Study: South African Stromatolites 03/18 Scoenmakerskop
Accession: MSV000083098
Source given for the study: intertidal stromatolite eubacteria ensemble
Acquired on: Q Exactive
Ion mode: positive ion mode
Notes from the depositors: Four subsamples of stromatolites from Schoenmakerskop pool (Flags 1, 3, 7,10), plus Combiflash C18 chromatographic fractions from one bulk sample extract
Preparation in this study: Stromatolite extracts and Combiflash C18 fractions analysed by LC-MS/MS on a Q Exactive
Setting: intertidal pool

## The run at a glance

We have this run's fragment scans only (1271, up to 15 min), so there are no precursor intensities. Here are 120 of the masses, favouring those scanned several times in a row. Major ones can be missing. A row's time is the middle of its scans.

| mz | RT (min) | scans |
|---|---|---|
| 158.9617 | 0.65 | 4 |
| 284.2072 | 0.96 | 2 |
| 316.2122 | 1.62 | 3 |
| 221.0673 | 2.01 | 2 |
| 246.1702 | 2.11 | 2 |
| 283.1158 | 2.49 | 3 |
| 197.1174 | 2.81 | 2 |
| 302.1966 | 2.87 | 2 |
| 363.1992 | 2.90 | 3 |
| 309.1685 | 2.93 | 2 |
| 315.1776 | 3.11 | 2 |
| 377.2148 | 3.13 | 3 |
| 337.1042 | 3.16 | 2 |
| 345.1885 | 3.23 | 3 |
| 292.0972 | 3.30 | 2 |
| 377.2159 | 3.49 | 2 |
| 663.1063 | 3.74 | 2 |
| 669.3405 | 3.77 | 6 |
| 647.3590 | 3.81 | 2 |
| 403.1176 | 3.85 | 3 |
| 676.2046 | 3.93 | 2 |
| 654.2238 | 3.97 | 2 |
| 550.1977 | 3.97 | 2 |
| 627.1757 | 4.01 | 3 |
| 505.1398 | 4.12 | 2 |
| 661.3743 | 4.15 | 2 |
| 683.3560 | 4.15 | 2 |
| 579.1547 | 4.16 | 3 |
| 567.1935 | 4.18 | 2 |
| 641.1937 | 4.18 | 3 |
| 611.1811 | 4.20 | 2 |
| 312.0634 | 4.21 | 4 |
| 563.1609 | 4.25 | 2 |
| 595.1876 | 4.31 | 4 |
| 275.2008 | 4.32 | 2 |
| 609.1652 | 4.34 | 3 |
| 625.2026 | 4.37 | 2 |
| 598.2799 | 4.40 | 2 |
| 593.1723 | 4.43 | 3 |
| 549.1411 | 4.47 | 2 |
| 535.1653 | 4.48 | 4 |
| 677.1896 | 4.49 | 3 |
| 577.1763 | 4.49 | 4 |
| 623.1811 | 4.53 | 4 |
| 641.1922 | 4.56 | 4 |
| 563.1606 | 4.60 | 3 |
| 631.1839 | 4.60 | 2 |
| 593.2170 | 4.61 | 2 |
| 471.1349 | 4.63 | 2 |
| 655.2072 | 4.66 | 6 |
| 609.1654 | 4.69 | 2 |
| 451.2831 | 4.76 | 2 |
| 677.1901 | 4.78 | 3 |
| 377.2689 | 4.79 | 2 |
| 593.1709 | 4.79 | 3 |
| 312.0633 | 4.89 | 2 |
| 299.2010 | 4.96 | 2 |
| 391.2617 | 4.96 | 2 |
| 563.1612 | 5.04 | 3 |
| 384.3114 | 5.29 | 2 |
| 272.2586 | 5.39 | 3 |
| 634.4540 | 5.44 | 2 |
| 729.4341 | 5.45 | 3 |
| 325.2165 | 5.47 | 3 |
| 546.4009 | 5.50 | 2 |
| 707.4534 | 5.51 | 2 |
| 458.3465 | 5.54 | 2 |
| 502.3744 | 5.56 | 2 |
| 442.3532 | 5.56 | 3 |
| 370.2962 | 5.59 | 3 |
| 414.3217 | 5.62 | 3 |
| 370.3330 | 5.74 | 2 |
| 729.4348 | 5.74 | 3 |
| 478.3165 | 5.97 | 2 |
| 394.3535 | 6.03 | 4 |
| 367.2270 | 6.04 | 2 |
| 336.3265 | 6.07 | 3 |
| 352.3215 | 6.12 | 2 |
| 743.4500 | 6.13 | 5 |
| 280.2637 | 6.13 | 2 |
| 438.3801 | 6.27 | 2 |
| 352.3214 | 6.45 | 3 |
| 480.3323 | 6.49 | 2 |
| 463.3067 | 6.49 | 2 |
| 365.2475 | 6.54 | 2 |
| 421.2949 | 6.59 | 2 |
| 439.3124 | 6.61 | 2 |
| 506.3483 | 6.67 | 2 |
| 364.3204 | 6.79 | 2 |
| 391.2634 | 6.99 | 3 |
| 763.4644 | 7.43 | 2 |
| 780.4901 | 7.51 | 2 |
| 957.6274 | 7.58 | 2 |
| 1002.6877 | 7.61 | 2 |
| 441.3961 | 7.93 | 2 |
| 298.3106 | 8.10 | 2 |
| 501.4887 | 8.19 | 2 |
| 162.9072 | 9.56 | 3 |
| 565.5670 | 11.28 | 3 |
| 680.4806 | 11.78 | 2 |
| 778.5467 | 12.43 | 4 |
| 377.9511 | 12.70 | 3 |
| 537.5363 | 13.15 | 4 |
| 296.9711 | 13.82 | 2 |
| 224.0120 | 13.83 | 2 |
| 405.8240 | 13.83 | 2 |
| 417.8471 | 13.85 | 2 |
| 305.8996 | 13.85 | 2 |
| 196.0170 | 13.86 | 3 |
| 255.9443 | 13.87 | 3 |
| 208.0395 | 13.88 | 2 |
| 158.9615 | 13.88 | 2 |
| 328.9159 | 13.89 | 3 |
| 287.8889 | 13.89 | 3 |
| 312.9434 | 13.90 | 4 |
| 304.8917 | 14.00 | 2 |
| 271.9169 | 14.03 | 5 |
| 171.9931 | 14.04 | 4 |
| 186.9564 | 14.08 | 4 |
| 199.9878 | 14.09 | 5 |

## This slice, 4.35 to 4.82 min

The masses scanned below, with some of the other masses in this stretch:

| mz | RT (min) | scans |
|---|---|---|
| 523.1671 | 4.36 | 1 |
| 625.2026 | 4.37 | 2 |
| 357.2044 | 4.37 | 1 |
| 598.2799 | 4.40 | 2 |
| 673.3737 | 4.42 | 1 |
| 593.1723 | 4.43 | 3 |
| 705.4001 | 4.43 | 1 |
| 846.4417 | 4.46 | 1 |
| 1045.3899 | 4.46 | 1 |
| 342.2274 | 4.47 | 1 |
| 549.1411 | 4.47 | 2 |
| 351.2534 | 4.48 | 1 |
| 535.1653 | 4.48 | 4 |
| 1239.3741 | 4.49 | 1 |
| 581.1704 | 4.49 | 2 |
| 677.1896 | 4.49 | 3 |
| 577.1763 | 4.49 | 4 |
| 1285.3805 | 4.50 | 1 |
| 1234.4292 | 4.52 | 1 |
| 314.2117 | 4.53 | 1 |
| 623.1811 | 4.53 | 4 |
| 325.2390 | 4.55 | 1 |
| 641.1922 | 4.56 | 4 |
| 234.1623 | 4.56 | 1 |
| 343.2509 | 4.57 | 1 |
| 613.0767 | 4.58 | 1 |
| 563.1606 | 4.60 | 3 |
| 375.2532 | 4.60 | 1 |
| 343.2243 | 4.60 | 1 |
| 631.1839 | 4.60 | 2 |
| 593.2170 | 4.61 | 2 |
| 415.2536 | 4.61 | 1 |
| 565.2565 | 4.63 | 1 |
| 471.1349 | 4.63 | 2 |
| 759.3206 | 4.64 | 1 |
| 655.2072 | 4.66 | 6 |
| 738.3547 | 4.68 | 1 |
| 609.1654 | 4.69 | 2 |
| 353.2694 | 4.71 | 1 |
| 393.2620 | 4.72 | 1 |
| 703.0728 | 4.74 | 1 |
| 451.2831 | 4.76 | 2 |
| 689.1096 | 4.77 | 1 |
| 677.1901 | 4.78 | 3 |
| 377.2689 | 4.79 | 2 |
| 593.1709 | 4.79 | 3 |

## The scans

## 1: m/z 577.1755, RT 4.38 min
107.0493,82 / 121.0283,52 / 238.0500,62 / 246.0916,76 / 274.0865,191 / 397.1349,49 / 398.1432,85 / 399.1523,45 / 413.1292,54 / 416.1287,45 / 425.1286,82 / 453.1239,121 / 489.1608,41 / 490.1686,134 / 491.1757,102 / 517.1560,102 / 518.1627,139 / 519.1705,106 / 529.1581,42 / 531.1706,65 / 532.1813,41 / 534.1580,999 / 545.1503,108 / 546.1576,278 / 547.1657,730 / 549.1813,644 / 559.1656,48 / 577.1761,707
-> Tentative composition C37H25N2O5+. This ion alone may not settle the call. Estimated probability 0.77.
Annotated peaks:
  107.0493: C7H7O+
  121.0283: C7H5O2+
  238.0500: C14H8NO3+
  246.0916: C17H12NO+
  274.0865: C18H12NO2+
  397.1349: C28H17N2O+
  413.1292: C28H17N2O2+
  416.1287: C28H18NO3+
  425.1286: C29H17N2O2+
  453.1239: C30H17N2O3+
  489.1608: C34H21N2O2+ (loss of C3H4O3)
  490.1686: C34H22N2O2+•
  491.1757: C34H23N2O2+ (loss of C3H2O3)
  517.1560: C35H21N2O3+ (loss of C2H4O2)
  518.1627: C35H22N2O3+•
  519.1705: C35H23N2O3+ (loss of C2H2O2)
  531.1706: C36H23N2O3+ (loss of CH2O2)
  534.1580: C35H22N2O4+•
  545.1503: C36H21N2O4+ (loss of CH4O)
  546.1576: C36H22N2O4+•
  547.1657: C36H23N2O4+ (loss of CH2O)
  549.1813: C36H25N2O4+ (loss of CO)
  559.1656: C37H23N2O4+ (loss of H2O)
  577.1761: precursor

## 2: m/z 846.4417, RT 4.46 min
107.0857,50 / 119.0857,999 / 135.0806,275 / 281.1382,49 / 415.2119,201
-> Low-mass fragments fit 135.0806 C9H11O+, 119.0857 C9H11+. No formula scored well. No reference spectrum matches.

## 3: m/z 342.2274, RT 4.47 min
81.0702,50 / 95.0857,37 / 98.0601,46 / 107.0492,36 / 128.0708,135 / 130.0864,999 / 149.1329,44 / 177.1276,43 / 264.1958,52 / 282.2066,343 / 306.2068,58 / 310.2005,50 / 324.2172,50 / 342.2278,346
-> Composition C18H32NO5+; not identified further. Estimated probability 0.99. Likely class: Carboxylic acids and derivatives.
Annotated peaks:
  81.0702: C6H9+
  98.0601: C5H8NO+
  128.0708: C6H10NO2+
  130.0864: C6H12NO2+
  149.1329: C11H17+
  177.1276: C12H17O+
  264.1958: C16H26NO2+ (loss of C2H6O3)
  282.2066: C16H28NO3+ (loss of C2H4O2)
  306.2068: C18H28NO3+ (loss of 2 H2O)
  310.2005: C17H28NO4+ (loss of CH4O)
  324.2172: C18H30NO4+ (loss of H2O)
  342.2278: precursor

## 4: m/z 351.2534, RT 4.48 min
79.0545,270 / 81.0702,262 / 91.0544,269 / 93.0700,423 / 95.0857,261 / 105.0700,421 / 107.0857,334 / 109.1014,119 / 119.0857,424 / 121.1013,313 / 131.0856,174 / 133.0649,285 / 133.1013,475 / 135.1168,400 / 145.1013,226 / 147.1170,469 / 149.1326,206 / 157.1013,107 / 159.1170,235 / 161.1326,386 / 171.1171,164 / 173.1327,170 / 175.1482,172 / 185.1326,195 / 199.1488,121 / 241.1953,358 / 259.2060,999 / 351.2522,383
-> Likely formula C21H34O4 ([M+H]+, ion C21H35O4+). Estimated probability 0.92.
Annotated peaks:
  79.0545: C6H7+
  81.0702: C6H9+
  91.0544: C7H7+
  93.0700: C7H9+
  95.0857: C7H11+
  105.0700: C8H9+
  107.0857: C8H11+
  109.1014: C8H13+
  119.0857: C9H11+
  121.1013: C9H13+
  131.0856: C10H11+
  133.0649: C9H9O+
  133.1013: C10H13+
  135.1168: C10H15+
  145.1013: C11H13+
  147.1170: C11H15+
  149.1326: C11H17+
  157.1013: C12H13+
  159.1170: C12H15+
  161.1326: C12H17+
  171.1171: C13H15+
  173.1327: C13H17+
  175.1482: C13H19+
  185.1326: C14H17+
  241.1953: C18H25+
  259.2060: C18H27O+ (loss of C3H8O3)
  351.2522: precursor

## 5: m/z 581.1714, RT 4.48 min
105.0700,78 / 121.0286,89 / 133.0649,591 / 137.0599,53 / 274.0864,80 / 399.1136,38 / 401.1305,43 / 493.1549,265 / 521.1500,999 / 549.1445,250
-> Tentative composition C36H25N2O6+. Estimated probability 0.63.
Annotated peaks:
  105.0700: C8H9+
  121.0286: C7H5O2+
  133.0649: C9H9O+
  137.0599: C8H9O2+
  274.0864: C18H12NO2+
  401.1305: C27H17N2O2+
  493.1549: C33H21N2O3+ (loss of C3H4O3)
  521.1500: C34H21N2O4+ (loss of C2H4O2)
  549.1445: C35H21N2O5+ (loss of CH4O)

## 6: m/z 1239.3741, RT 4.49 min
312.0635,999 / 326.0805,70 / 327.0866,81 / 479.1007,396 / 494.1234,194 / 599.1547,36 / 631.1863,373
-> Likely formula C38H28N2O6 ([2M+Na]+, ion C76H56N4NaO12+). This ion alone may not settle the call. Estimated probability 0.72.
Annotated peaks:
  312.0635: C18H11NNaO3+

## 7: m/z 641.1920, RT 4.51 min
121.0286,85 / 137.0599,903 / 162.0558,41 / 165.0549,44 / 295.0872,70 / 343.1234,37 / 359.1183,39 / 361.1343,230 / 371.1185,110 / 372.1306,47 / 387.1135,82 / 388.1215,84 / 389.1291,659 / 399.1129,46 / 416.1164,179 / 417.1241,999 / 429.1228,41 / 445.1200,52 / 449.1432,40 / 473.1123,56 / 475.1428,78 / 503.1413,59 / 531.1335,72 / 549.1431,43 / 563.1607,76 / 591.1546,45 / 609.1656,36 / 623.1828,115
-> Precursor loses H2O to 623.1828. Tentative formulas, best first: C38H29N2O8+ 0.45. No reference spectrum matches.

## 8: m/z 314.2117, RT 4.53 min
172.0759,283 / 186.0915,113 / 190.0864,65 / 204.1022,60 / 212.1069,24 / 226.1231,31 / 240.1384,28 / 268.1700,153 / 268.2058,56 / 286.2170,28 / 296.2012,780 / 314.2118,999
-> Tentative composition C20H28NO2+. Estimated probability 0.58.
Annotated peaks:
  172.0759: C11H10NO+
  186.0915: C12H12NO+
  190.0864: C11H12NO2+
  204.1022: C12H14NO2+
  268.1700: C18H22NO+ (loss of C2H6O)
  268.2058: C19H26N+ (loss of CH2O2)
  296.2012: C20H26NO+ (loss of H2O)
  314.2118: precursor

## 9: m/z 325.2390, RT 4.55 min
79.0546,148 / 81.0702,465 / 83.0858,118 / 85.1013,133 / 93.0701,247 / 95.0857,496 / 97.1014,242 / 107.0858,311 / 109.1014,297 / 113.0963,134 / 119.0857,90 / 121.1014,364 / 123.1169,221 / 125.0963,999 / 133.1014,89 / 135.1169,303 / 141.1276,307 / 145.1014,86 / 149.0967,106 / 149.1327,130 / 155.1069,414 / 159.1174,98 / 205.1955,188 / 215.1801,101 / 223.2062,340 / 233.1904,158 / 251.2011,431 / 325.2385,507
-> Composition C19H33O4+; not identified further. Estimated probability 0.99.
Annotated peaks:
  79.0546: C6H7+
  81.0702: C6H9+
  83.0858: C6H11+
  85.1013: C6H13+
  93.0701: C7H9+
  95.0857: C7H11+
  97.1014: C7H13+
  107.0858: C8H11+
  109.1014: C8H13+
  113.0963: C7H13O+
  119.0857: C9H11+
  121.1014: C9H13+
  123.1169: C9H15+
  125.0963: C8H13O+
  133.1014: C10H13+
  135.1169: C10H15+
  141.1276: C9H17O+
  145.1014: C11H13+
  149.0967: C10H13O+
  149.1327: C11H17+
  155.1069: C9H15O2+
  159.1174: C12H15+
  205.1955: C15H25+
  215.1801: C16H23+
  223.2062: C15H27O+
  233.1904: C16H25O+ (loss of C3H8O3)
  251.2011: C16H27O2+ (loss of C3H6O2)
  325.2385: precursor

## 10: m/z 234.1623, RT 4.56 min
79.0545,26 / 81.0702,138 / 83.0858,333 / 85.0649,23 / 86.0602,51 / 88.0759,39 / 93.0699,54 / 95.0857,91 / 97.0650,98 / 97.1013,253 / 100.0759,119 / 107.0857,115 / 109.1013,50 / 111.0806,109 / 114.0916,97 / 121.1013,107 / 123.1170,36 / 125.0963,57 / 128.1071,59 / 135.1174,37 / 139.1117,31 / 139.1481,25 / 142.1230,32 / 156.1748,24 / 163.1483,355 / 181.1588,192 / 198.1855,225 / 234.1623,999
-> Tentative composition C12H25ClNO+. Estimated probability 0.79.
Annotated peaks:
  79.0545: C6H7+
  81.0702: C6H9+
  83.0858: C6H11+
  85.0649: C5H9O+
  86.0602: C4H8NO+
  88.0759: C4H10NO+
  93.0699: C7H9+
  95.0857: C7H11+
  97.0650: C6H9O+
  97.1013: C7H13+
  100.0759: C5H10NO+
  107.0857: C8H11+
  109.1013: C8H13+
  111.0806: C7H11O+
  114.0916: C6H12NO+
  121.1013: C9H13+
  123.1170: C9H15+
  125.0963: C8H13O+
  128.1071: C7H14NO+
  139.1481: C10H19+ (loss of C2H6ClNO)
  142.1230: C8H16NO+ (loss of C4H9Cl)
  156.1748: C10H22N+ (loss of C2H3ClO)
  198.1855: C12H24NO+ (loss of HCl)
  234.1623: precursor

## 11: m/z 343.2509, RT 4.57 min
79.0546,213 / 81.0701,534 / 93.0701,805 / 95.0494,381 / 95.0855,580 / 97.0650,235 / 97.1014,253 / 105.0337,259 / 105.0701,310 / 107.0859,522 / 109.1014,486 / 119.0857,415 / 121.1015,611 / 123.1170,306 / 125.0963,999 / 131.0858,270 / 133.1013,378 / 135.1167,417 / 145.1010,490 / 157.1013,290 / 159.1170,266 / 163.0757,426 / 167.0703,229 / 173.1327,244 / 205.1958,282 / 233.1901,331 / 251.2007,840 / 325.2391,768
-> Low-mass fragments fit 135.1167 C10H15+, 133.1013 C10H13+, 131.0858 C10H11+, 125.0963 C8H13O+, 123.1170 C9H15+, 121.1015 C9H13+, 119.0857 C9H11+, 109.1014 C8H13+, 107.0859 C8H11+, 105.0701 C8H9+, 97.1014 C7H13+, 97.0650 C6H9O+, 95.0855 C7H11+, 95.0494 C6H7O+, 93.0701 C7H9+, 81.0701 C6H9+, 79.0546 C6H7+. No formula scored well. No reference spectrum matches.

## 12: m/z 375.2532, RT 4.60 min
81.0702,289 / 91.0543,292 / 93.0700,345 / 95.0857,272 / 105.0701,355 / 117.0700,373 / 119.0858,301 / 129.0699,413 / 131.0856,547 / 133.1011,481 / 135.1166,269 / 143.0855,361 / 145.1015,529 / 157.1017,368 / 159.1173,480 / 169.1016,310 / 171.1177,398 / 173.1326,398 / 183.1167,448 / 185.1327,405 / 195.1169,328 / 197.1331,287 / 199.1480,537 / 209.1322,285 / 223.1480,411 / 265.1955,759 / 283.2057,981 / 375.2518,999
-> Composition C23H35O4+; not identified further. Estimated probability 1.00.
Annotated peaks:
  81.0702: C6H9+
  91.0543: C7H7+
  93.0700: C7H9+
  95.0857: C7H11+
  105.0701: C8H9+
  117.0700: C9H9+
  119.0858: C9H11+
  129.0699: C10H9+
  131.0856: C10H11+
  133.1011: C10H13+
  135.1166: C10H15+
  143.0855: C11H11+
  145.1015: C11H13+
  157.1017: C12H13+
  159.1173: C12H15+
  169.1016: C13H13+
  171.1177: C13H15+
  173.1326: C13H17+
  183.1167: C14H15+
  185.1327: C14H17+
  195.1169: C15H15+
  197.1331: C15H17+
  199.1480: C15H19+
  265.1955: C20H25+
  283.2057: C20H27O+ (loss of C3H8O3)
  375.2518: precursor

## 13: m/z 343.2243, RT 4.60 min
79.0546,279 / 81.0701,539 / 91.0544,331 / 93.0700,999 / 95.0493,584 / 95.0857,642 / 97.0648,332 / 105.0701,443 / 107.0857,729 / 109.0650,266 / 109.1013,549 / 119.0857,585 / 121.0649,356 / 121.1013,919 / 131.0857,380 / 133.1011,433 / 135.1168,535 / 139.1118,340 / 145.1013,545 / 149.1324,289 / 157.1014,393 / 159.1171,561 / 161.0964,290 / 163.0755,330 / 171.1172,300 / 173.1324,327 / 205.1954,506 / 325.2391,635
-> Tentative composition C20H32NaO3+. Estimated probability 0.78.
Annotated peaks:
  79.0546: C6H7+
  81.0701: C6H9+
  91.0544: C7H7+
  93.0700: C7H9+
  95.0493: C6H7O+
  95.0857: C7H11+
  97.0648: C6H9O+
  105.0701: C8H9+
  107.0857: C8H11+
  109.0650: C7H9O+
  109.1013: C8H13+
  119.0857: C9H11+
  121.0649: C8H9O+
  121.1013: C9H13+
  131.0857: C10H11+
  133.1011: C10H13+
  135.1168: C10H15+
  139.1118: C9H15O+
  145.1013: C11H13+
  149.1324: C11H17+
  157.1014: C12H13+
  159.1171: C12H15+
  161.0964: C11H13O+
  163.0755: C10H11O2+
  171.1172: C13H15+
  173.1324: C13H17+
  205.1954: C15H25+

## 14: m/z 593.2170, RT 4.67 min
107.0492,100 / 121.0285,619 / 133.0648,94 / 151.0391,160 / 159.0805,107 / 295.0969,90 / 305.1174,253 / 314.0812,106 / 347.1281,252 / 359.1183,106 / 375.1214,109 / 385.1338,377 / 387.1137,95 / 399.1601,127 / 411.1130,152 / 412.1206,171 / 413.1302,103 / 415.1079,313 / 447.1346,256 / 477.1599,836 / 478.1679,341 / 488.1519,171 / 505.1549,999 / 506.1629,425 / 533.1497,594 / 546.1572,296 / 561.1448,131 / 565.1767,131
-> Low-mass fragments fit 107.0492 C7H7O+. No formula scored well. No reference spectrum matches.

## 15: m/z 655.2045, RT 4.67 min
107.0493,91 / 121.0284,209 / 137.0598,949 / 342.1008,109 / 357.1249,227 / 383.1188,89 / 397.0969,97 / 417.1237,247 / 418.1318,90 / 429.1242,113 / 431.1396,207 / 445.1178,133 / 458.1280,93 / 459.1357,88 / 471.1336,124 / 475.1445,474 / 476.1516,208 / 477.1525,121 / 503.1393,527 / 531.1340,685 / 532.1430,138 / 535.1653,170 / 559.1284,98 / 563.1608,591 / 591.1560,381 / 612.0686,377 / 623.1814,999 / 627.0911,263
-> Likely formula C39H30N2O8 ([M+H]+, ion C39H31N2O8+). Estimated probability 0.95.
Annotated peaks:
  107.0493: C7H7O+
  121.0284: C7H5O2+
  137.0598: C8H9O2+
  342.1008: C21H14N2O3+•
  357.1249: C22H17N2O3+
  383.1188: C27H15N2O+
  417.1237: C27H17N2O3+
  429.1242: C28H17N2O3+
  431.1396: C28H19N2O3+
  445.1178: C28H17N2O4+
  459.1357: C29H19N2O4+
  471.1336: C30H19N2O4+
  475.1445: C33H19N2O2+
  476.1516: C30H22NO5+
  477.1525: C37H19N+•
  503.1393: C34H19N2O3+
  531.1340: C32H21NO7+•
  532.1430: C35H20N2O4+•
  535.1653: C35H23N2O4+
  559.1284: C36H19N2O5+
  563.1608: C36H23N2O5+ (loss of C3H8O3)
  591.1560: C37H23N2O6+
  623.1814: C38H27N2O7+ (loss of CH4O)

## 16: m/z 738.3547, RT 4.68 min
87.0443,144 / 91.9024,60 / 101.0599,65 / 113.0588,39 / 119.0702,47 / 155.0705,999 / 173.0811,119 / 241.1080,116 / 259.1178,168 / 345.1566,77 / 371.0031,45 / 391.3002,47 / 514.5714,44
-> Likely formula C33H52O17 ([M+NH4]+, ion C33H56NO17+). Estimated probability 0.96. Likely class: Carboxylic acids and derivatives.
Chance of each structure for C33H52O17 [M+NH4]+:
  COC(=O)CC(C)OC(=O)CC(C)OC(=O)CC(C)OC(=O)CC(C)OC(=O)CC(C)OC(=O)CC(C)OC(=O)CC(C)OC(=O)CC(C)O (in silico) 0.19
  other 0.81
Annotated peaks:
  87.0443: C4H7O2+
  101.0599: C5H9O2+
  119.0702: C5H11O3+
  155.0705: C8H11O3+
  173.0811: C8H13O4+
  241.1080: C12H17O5+
  259.1178: C12H19O6+
  391.3002: C28H39O+

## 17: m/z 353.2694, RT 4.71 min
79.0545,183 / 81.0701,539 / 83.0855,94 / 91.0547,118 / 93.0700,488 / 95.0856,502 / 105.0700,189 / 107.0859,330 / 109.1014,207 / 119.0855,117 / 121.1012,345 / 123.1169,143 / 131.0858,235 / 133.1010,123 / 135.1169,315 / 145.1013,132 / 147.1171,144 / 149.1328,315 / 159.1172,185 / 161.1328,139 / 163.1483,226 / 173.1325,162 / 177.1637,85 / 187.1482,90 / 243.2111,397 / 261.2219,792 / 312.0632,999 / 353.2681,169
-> Composition C21H37O4+; not identified further. Estimated probability 1.00.
Annotated peaks:
  79.0545: C6H7+
  81.0701: C6H9+
  83.0855: C6H11+
  91.0547: C7H7+
  93.0700: C7H9+
  95.0856: C7H11+
  105.0700: C8H9+
  107.0859: C8H11+
  109.1014: C8H13+
  119.0855: C9H11+
  121.1012: C9H13+
  123.1169: C9H15+
  131.0858: C10H11+
  133.1010: C10H13+
  135.1169: C10H15+
  145.1013: C11H13+
  147.1171: C11H15+
  149.1328: C11H17+
  159.1172: C12H15+
  161.1328: C12H17+
  163.1483: C12H19+
  173.1325: C13H17+
  177.1637: C13H21+
  187.1482: C14H19+
  243.2111: C18H27+
  261.2219: C18H29O+ (loss of C3H8O3)
  353.2681: precursor

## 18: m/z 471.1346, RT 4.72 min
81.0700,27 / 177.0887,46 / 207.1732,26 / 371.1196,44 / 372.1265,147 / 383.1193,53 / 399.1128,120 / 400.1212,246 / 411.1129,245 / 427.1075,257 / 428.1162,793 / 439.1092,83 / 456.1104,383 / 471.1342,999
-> Precursor loses CH4O to 439.1092, C2H4O2 to 411.1129. Tentative formulas, best first: C17H27O15+ 0.82; C30H19N2O4+ 0.12. Top candidate: [M+H]+ of C17H26O15. Assuming C17H27O15+: assigned product ions: 439.1092 C16H23O14+, 427.1075 C15H23O14+, 411.1129 C15H23O13+, 399.1128 C14H23O13+, 383.1193 C14H23O12+, 371.1196 C13H23O12+. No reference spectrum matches.

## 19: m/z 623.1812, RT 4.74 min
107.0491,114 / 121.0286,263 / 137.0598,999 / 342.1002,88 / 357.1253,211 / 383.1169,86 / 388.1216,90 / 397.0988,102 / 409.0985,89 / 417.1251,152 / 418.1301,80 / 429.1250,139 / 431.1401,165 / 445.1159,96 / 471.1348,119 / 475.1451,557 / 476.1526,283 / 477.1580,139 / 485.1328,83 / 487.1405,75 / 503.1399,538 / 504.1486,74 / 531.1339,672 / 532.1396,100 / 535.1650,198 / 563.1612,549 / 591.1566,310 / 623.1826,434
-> Tentative composition C38H27N2O7+. Estimated probability 0.63.
Annotated peaks:
  107.0491: C7H7O+
  121.0286: C7H5O2+
  137.0598: C8H9O2+
  383.1169: C27H15N2O+
  417.1251: C27H17N2O3+
  418.1301: C24H20NO6+
  429.1250: C28H17N2O3+
  431.1401: C28H19N2O3+
  471.1348: C30H19N2O4+
  475.1451: C33H19N2O2+
  476.1526: C33H20N2O2+•
  503.1399: C34H19N2O3+
  531.1339: C35H19N2O4+ (loss of C3H8O3)
  535.1650: C35H23N2O4+ (loss of C3H4O3)
  563.1612: C36H23N2O5+ (loss of C2H4O2)
  591.1566: C37H23N2O6+ (loss of CH4O)
  623.1826: precursor

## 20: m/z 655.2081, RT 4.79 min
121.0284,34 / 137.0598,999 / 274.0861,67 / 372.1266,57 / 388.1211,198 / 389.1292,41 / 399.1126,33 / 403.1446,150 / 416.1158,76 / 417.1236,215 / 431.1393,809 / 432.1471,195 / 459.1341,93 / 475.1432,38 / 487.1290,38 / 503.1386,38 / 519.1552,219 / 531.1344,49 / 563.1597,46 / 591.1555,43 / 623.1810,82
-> Tentative composition C39H31N2O8+. Estimated probability 0.57.
Annotated peaks:
  137.0598: C8H9O2+
  274.0861: C18H12NO2+
  388.1211: C26H16N2O2+•
  389.1292: C26H17N2O2+
  403.1446: C27H19N2O2+
  417.1236: C27H17N2O3+
  431.1393: C28H19N2O3+
  432.1471: C28H20N2O3+•
  459.1341: C29H19N2O4+
  519.1552: C31H23N2O6+
  563.1597: C36H23N2O5+ (loss of C3H8O3)
  591.1555: C37H23N2O6+
  623.1810: C38H27N2O7+ (loss of CH4O)

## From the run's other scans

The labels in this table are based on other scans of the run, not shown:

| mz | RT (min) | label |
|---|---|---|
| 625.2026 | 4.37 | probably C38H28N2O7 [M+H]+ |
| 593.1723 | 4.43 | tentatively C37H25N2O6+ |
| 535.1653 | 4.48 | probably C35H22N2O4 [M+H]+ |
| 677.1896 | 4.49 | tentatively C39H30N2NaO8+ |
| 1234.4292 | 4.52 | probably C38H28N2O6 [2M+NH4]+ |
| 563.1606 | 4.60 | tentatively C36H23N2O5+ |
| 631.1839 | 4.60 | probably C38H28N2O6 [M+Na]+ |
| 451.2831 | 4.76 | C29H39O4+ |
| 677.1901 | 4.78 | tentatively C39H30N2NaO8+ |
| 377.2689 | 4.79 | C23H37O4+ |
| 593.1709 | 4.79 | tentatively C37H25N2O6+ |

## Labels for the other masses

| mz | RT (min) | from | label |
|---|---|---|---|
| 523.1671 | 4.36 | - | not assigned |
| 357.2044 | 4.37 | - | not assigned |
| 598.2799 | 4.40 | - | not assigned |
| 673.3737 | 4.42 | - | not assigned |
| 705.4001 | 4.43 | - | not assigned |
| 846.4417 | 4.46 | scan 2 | not assigned |
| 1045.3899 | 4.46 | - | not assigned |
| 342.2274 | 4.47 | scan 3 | C18H32NO5+ |
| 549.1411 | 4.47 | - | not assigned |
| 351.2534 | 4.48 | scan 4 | probably C21H34O4 [M+H]+ |
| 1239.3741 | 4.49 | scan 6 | probably C38H28N2O6 [2M+Na]+ |
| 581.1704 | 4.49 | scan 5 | tentatively C36H25N2O6+ |
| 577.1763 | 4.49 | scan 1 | tentatively C37H25N2O5+ |
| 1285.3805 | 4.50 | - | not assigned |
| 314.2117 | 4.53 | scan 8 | tentatively C20H28NO2+ |
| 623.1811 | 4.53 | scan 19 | tentatively C38H27N2O7+ |
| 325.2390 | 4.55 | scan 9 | C19H33O4+ |
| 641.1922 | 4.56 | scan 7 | not assigned |
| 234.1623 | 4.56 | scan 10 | tentatively C12H25ClNO+ |
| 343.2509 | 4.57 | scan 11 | not assigned |
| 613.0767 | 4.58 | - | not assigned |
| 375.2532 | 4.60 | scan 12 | C23H35O4+ |
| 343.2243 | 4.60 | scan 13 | tentatively C20H32NaO3+ |
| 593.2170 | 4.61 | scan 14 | not assigned |
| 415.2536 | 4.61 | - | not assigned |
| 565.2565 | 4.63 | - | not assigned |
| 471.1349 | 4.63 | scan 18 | not assigned |
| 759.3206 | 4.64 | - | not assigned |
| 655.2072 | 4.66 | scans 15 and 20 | probably C39H30N2O8 [M+H]+ |
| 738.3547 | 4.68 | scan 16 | probably C33H52O17 [M+NH4]+ |
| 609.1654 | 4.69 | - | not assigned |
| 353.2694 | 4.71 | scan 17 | C21H37O4+ |
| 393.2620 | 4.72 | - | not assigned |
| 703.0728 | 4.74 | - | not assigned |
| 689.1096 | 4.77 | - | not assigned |